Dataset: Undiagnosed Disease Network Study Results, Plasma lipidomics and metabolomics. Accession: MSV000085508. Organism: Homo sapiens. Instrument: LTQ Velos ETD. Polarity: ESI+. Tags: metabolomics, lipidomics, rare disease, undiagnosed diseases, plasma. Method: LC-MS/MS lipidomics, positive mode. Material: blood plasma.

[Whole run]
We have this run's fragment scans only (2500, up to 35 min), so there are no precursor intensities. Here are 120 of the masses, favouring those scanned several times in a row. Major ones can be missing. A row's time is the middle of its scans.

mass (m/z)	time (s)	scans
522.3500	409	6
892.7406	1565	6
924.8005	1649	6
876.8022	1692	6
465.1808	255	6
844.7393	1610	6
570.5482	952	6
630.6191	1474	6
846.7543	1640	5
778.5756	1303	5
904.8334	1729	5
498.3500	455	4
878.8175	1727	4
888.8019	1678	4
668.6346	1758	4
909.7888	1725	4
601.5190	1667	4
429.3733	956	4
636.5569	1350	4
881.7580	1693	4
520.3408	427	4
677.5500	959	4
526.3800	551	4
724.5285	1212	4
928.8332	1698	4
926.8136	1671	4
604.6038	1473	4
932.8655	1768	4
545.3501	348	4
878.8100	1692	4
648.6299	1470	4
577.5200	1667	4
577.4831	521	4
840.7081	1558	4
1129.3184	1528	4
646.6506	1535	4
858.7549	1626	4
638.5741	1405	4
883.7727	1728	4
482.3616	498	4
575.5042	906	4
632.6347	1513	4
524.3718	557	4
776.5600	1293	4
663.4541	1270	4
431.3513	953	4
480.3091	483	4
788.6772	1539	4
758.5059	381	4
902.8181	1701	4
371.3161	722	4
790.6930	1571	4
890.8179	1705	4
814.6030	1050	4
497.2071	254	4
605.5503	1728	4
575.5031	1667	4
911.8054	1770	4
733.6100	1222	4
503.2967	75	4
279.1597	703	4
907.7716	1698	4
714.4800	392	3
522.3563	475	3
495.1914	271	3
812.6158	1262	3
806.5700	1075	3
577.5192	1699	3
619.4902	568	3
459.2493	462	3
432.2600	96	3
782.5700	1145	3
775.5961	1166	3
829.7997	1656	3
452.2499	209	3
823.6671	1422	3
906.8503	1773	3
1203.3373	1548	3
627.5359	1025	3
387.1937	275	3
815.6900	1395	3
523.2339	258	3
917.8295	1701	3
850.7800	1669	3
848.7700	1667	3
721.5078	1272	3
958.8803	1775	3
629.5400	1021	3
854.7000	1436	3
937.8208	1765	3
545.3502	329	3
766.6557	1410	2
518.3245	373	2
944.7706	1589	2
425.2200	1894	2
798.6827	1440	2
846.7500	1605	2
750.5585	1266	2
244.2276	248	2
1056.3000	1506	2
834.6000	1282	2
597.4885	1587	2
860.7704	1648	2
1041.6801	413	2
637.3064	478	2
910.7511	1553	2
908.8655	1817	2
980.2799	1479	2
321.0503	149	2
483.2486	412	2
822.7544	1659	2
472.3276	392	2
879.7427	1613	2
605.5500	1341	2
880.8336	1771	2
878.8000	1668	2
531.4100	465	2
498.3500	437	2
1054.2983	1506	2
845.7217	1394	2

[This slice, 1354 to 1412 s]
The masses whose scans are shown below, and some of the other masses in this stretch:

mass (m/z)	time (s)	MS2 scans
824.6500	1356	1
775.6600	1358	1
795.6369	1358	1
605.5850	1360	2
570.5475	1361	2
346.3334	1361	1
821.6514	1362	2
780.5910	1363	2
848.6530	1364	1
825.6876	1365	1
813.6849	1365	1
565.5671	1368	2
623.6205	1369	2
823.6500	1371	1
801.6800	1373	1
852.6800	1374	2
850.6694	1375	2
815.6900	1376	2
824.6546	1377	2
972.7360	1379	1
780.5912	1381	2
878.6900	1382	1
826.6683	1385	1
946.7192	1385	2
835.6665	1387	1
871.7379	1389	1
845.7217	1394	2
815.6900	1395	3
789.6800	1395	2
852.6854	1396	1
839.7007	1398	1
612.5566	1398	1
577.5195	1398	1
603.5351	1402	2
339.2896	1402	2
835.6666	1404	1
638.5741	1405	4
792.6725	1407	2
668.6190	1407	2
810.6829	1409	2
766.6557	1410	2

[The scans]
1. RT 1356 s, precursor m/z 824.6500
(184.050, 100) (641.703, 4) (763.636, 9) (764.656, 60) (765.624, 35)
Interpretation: Best ion formula, uncertain: C48H91NO7P+. This scan alone may not settle the call.
Peak assignments: 763.636: C47H88O5P+ (loss of CH3NO2)

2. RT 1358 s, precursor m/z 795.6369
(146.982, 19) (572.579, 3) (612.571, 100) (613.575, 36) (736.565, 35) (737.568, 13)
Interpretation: C44H89N2NaO6P+; most likely C44H89N2O6P as [M+Na]+. No structure assigned.
Peak assignments: 146.982: C2H5NaO4P+; 736.565: C41H80NNaO6P+ (loss of C3H9N)

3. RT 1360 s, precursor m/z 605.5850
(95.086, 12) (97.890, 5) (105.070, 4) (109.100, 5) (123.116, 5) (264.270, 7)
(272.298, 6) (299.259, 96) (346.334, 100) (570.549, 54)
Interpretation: Reads as inorganic or metal-containing ion. This scan alone may not settle the call.

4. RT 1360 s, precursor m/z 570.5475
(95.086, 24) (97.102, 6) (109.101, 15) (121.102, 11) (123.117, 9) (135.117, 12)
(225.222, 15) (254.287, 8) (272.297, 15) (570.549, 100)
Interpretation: Small ions: 135.117 C10H15+, 123.117 C9H15+, 121.102 C9H13+, 109.101 C8H13+, 97.102 C7H13+, 95.086 C7H11+.

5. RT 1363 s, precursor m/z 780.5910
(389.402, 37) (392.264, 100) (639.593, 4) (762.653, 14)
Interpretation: Best ion formula, uncertain: C45H83NO7P+.

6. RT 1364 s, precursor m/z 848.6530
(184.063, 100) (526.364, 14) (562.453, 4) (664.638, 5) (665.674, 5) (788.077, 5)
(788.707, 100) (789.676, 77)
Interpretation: Best ion formula, uncertain: C50H91NO7P+. This scan alone may not settle the call. Some main peaks are unassigned, so the spectrum may be mixed.

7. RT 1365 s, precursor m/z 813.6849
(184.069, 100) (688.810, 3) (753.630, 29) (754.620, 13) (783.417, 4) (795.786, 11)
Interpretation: Composition C47H94N2O6P+; not identified further.

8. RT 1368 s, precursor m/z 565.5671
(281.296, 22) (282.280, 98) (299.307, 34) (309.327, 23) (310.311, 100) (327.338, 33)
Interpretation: Likely N-[2-(hexadecanoylamino)ethyl]octadecanamide, CCCCCCCCCCCCCCCCCC(=O)NCCNC(=O)CCCCCCCCCCCCCCC or a close isomer (C36H72N2O2, [M+H]+).
Peak assignments: 281.296: C18H37N2+; 282.280: C18H36NO+; 299.307: C18H39N2O+; 309.327: C20H41N2+; 310.311: C20H40NO+; 327.338: C20H43N2O+

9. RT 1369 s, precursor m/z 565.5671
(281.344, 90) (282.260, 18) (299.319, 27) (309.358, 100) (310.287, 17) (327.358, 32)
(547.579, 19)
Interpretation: Composition C36H73N2O2+; not identified further. This scan alone may not settle the call. Some main peaks are unassigned, so the spectrum may be mixed.

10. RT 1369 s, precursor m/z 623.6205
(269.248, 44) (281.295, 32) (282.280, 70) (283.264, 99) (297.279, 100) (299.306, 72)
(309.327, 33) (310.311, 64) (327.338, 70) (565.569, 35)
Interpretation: Reads as inorganic or metal-containing ion. This scan alone may not settle the call.

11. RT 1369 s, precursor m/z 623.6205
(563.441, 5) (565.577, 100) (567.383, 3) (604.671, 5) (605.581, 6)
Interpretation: Reads as inorganic or metal-containing ion. This scan alone may not settle the call.

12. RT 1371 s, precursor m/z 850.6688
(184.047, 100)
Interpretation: Best ion formula, uncertain: C50H93NO7P+. This scan alone may not settle the call. Some main peaks are unassigned, so the spectrum may be mixed.

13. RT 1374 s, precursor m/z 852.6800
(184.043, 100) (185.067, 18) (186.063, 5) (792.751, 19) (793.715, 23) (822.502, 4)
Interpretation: Best ion formula, uncertain: C50H93NO7P+. The selected precursor is its M+2 isotope peak.

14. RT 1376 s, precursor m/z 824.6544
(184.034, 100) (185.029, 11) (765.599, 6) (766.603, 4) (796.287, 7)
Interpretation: Best ion formula, uncertain: C48H91NO7P+. This scan alone may not settle the call. Some main peaks are unassigned, so the spectrum may be mixed.

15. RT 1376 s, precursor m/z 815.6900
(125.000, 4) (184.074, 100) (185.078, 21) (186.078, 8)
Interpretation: A weak lead: SM 42:2;O2, C47H93N2O6P, [M+H]+. The selected precursor is its M+2 isotope peak.

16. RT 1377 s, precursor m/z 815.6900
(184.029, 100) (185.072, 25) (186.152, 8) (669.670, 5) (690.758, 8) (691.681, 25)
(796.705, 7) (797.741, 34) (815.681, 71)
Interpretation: Best ion formula, uncertain: C47H94N2O6P+. The selected precursor is its M+2 isotope peak.

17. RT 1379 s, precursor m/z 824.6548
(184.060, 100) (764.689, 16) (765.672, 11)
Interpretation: A weak lead: PC O-40:4, C48H90NO7P, [M+H]+. This scan alone may not settle the call.
Peak assignments: 184.060: C8H10NO4+

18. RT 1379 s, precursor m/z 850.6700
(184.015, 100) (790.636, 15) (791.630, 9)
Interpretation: C50H93NO7P+; most likely C50H92NO7P as [M+H]+. No structure assigned. This scan alone may not settle the call.
Peak assignments: 184.015: C7H7NO3P+; 791.630: C48H88O6P+ (loss of C2H5NO)

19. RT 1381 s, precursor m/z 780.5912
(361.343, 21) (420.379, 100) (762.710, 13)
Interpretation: Best ion formula, uncertain: C45H83NO7P+. This scan alone may not settle the call.

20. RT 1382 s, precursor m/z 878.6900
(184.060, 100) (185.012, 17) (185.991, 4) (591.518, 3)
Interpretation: Best ion formula, uncertain: C52H95NO7P+. The selected precursor is its M+2 isotope peak.

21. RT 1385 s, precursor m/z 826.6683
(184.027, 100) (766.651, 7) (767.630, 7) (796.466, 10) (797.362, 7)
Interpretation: Best ion formula, uncertain: C48H93NO7P+. This scan alone may not settle the call.

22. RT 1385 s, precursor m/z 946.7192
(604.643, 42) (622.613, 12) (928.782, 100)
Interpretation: Composition C52H100NO13+; not identified further. This scan alone may not settle the call. Some main peaks are unassigned, so the spectrum may be mixed.

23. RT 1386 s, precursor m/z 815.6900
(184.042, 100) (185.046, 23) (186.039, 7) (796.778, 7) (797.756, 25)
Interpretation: Best ion formula, uncertain: C47H94N2O6P+. The selected precursor is its M+2 isotope peak.

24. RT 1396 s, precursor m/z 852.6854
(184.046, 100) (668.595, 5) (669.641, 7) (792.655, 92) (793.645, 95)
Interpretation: Best ion formula, uncertain: C50H95NO7P+. This scan alone may not settle the call.

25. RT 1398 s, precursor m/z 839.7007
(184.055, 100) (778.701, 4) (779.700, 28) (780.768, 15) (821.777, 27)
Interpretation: Best ion formula, uncertain: C49H96N2O6P+. This scan alone may not settle the call. Some main peaks are unassigned, so the spectrum may be mixed.

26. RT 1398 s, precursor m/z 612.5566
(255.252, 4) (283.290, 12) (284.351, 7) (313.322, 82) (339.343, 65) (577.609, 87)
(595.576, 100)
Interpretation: Composition C37H74NO5+; not identified further. This scan alone may not settle the call. Some main peaks are unassigned, so the spectrum may be mixed.

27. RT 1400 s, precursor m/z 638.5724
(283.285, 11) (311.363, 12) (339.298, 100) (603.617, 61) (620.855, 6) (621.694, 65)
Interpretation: Composition C39H76NO5+; not identified further. This scan alone may not settle the call. Some main peaks are unassigned, so the spectrum may be mixed.

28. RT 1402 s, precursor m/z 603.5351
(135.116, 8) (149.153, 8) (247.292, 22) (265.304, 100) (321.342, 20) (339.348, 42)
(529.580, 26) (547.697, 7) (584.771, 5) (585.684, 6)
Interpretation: Best ion formula, uncertain: C39H71O4+.

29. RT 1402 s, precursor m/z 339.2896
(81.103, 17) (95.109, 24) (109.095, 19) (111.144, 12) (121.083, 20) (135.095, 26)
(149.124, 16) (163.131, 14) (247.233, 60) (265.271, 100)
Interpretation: Composition C21H39O3+; not identified further. This scan alone may not settle the call. Some main peaks are unassigned, so the spectrum may be mixed.

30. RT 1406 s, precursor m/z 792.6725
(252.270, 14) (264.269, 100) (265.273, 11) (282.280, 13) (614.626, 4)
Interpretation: Likely the lipid HexCer 42:2;O2 (C48H91NO8, [M+H-H2O]+).
Peak assignments: 252.270: C17H34N+; 264.269: C18H34N+; 282.280: C18H36NO+; 614.626: C42H80NO+

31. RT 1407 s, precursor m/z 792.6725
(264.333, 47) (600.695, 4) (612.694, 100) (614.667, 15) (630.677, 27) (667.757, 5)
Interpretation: Composition C48H90NO7+; not identified further. This scan alone may not settle the call. Some main peaks are unassigned, so the spectrum may be mixed.

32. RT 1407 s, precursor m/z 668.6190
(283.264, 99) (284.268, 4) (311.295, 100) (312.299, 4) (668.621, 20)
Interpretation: Best ion formula, uncertain: C41H82NO5+.
Peak assignments: 283.264: C18H35O2+; 311.295: C20H39O2+; 668.621: C41H82NO5+ (precursor)

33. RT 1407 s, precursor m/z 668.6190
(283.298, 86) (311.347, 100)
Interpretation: Best ion formula, uncertain: C41H82NO5+. This scan alone may not settle the call.

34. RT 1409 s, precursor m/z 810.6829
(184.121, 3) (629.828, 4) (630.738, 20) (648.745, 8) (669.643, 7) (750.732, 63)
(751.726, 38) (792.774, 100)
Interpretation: Best ion formula, uncertain: C48H92NO8+. This scan alone may not settle the call. Some main peaks are unassigned, so the spectrum may be mixed.

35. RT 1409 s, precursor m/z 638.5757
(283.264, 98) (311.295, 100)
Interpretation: Best ion formula, uncertain: C39H76NO5+.
Peak assignments: 283.264: C18H35O2+; 311.295: C20H39O2+

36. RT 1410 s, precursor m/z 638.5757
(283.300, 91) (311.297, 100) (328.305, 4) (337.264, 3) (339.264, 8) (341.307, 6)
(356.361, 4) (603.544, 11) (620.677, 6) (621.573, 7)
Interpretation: Best ion formula, uncertain: C39H76NO5+. This scan alone may not settle the call.

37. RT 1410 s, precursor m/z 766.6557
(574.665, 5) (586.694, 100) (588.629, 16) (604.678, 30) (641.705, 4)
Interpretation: Composition C46H88NO7+; not identified further. This scan alone may not settle the call. Some main peaks are unassigned, so the spectrum may be mixed.

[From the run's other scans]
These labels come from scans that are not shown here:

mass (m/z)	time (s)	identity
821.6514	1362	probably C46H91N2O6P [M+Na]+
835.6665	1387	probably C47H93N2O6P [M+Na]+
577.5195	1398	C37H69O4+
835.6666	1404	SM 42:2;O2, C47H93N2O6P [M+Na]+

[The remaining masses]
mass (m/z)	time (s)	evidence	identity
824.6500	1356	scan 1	tentatively C48H91NO7P+
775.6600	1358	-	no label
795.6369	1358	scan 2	probably C44H89N2O6P [M+Na]+
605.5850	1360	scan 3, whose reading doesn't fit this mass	no label
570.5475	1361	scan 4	no label
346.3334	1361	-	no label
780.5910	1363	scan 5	tentatively C45H83NO7P+
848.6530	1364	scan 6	tentatively C50H91NO7P+ (the spectrum may be mixed)
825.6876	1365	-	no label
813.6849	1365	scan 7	probably C47H94N2O6P+
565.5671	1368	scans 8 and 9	likely N-[2-(hexadecanoylamino)ethyl]octadecanamide or an isomer, C36H72N2O2 [M+H]+, usually a lab contaminant
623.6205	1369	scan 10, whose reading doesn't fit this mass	no label
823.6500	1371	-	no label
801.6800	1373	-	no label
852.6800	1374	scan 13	perhaps an isotope peak of C50H93NO7P+
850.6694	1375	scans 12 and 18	probably C50H92NO7P [M+H]+
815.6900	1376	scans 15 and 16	perhaps an isotope peak of C47H94N2O6P+
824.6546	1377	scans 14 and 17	tentatively PC O-40:4, C48H90NO7P [M+H]+
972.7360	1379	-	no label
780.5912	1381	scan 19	tentatively C45H83NO7P+
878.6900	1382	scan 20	perhaps an isotope peak of C52H95NO7P+
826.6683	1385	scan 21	tentatively C48H93NO7P+
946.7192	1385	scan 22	probably C52H100NO13+ (the spectrum may be mixed)
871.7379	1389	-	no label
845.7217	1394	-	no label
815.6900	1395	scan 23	perhaps an isotope peak of C47H94N2O6P+
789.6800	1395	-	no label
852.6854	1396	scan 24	tentatively C50H95NO7P+
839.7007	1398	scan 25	tentatively C49H96N2O6P+ (the spectrum may be mixed)
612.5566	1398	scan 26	probably C37H74NO5+ (the spectrum may be mixed)
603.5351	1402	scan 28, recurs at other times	tentatively C39H71O4+ (perhaps background, or a peak's tail)
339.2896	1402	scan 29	probably C21H39O3+ (the spectrum may be mixed)
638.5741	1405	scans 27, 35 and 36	probably C39H76NO5+ (the spectrum may be mixed)
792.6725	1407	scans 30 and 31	likely HexCer 42:2;O2, C48H91NO8 [M+H-H2O]+
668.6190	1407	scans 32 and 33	tentatively C41H82NO5+
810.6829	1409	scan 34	tentatively C48H92NO8+ (the spectrum may be mixed)
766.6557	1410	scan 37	probably C46H88NO7+ (the spectrum may be mixed)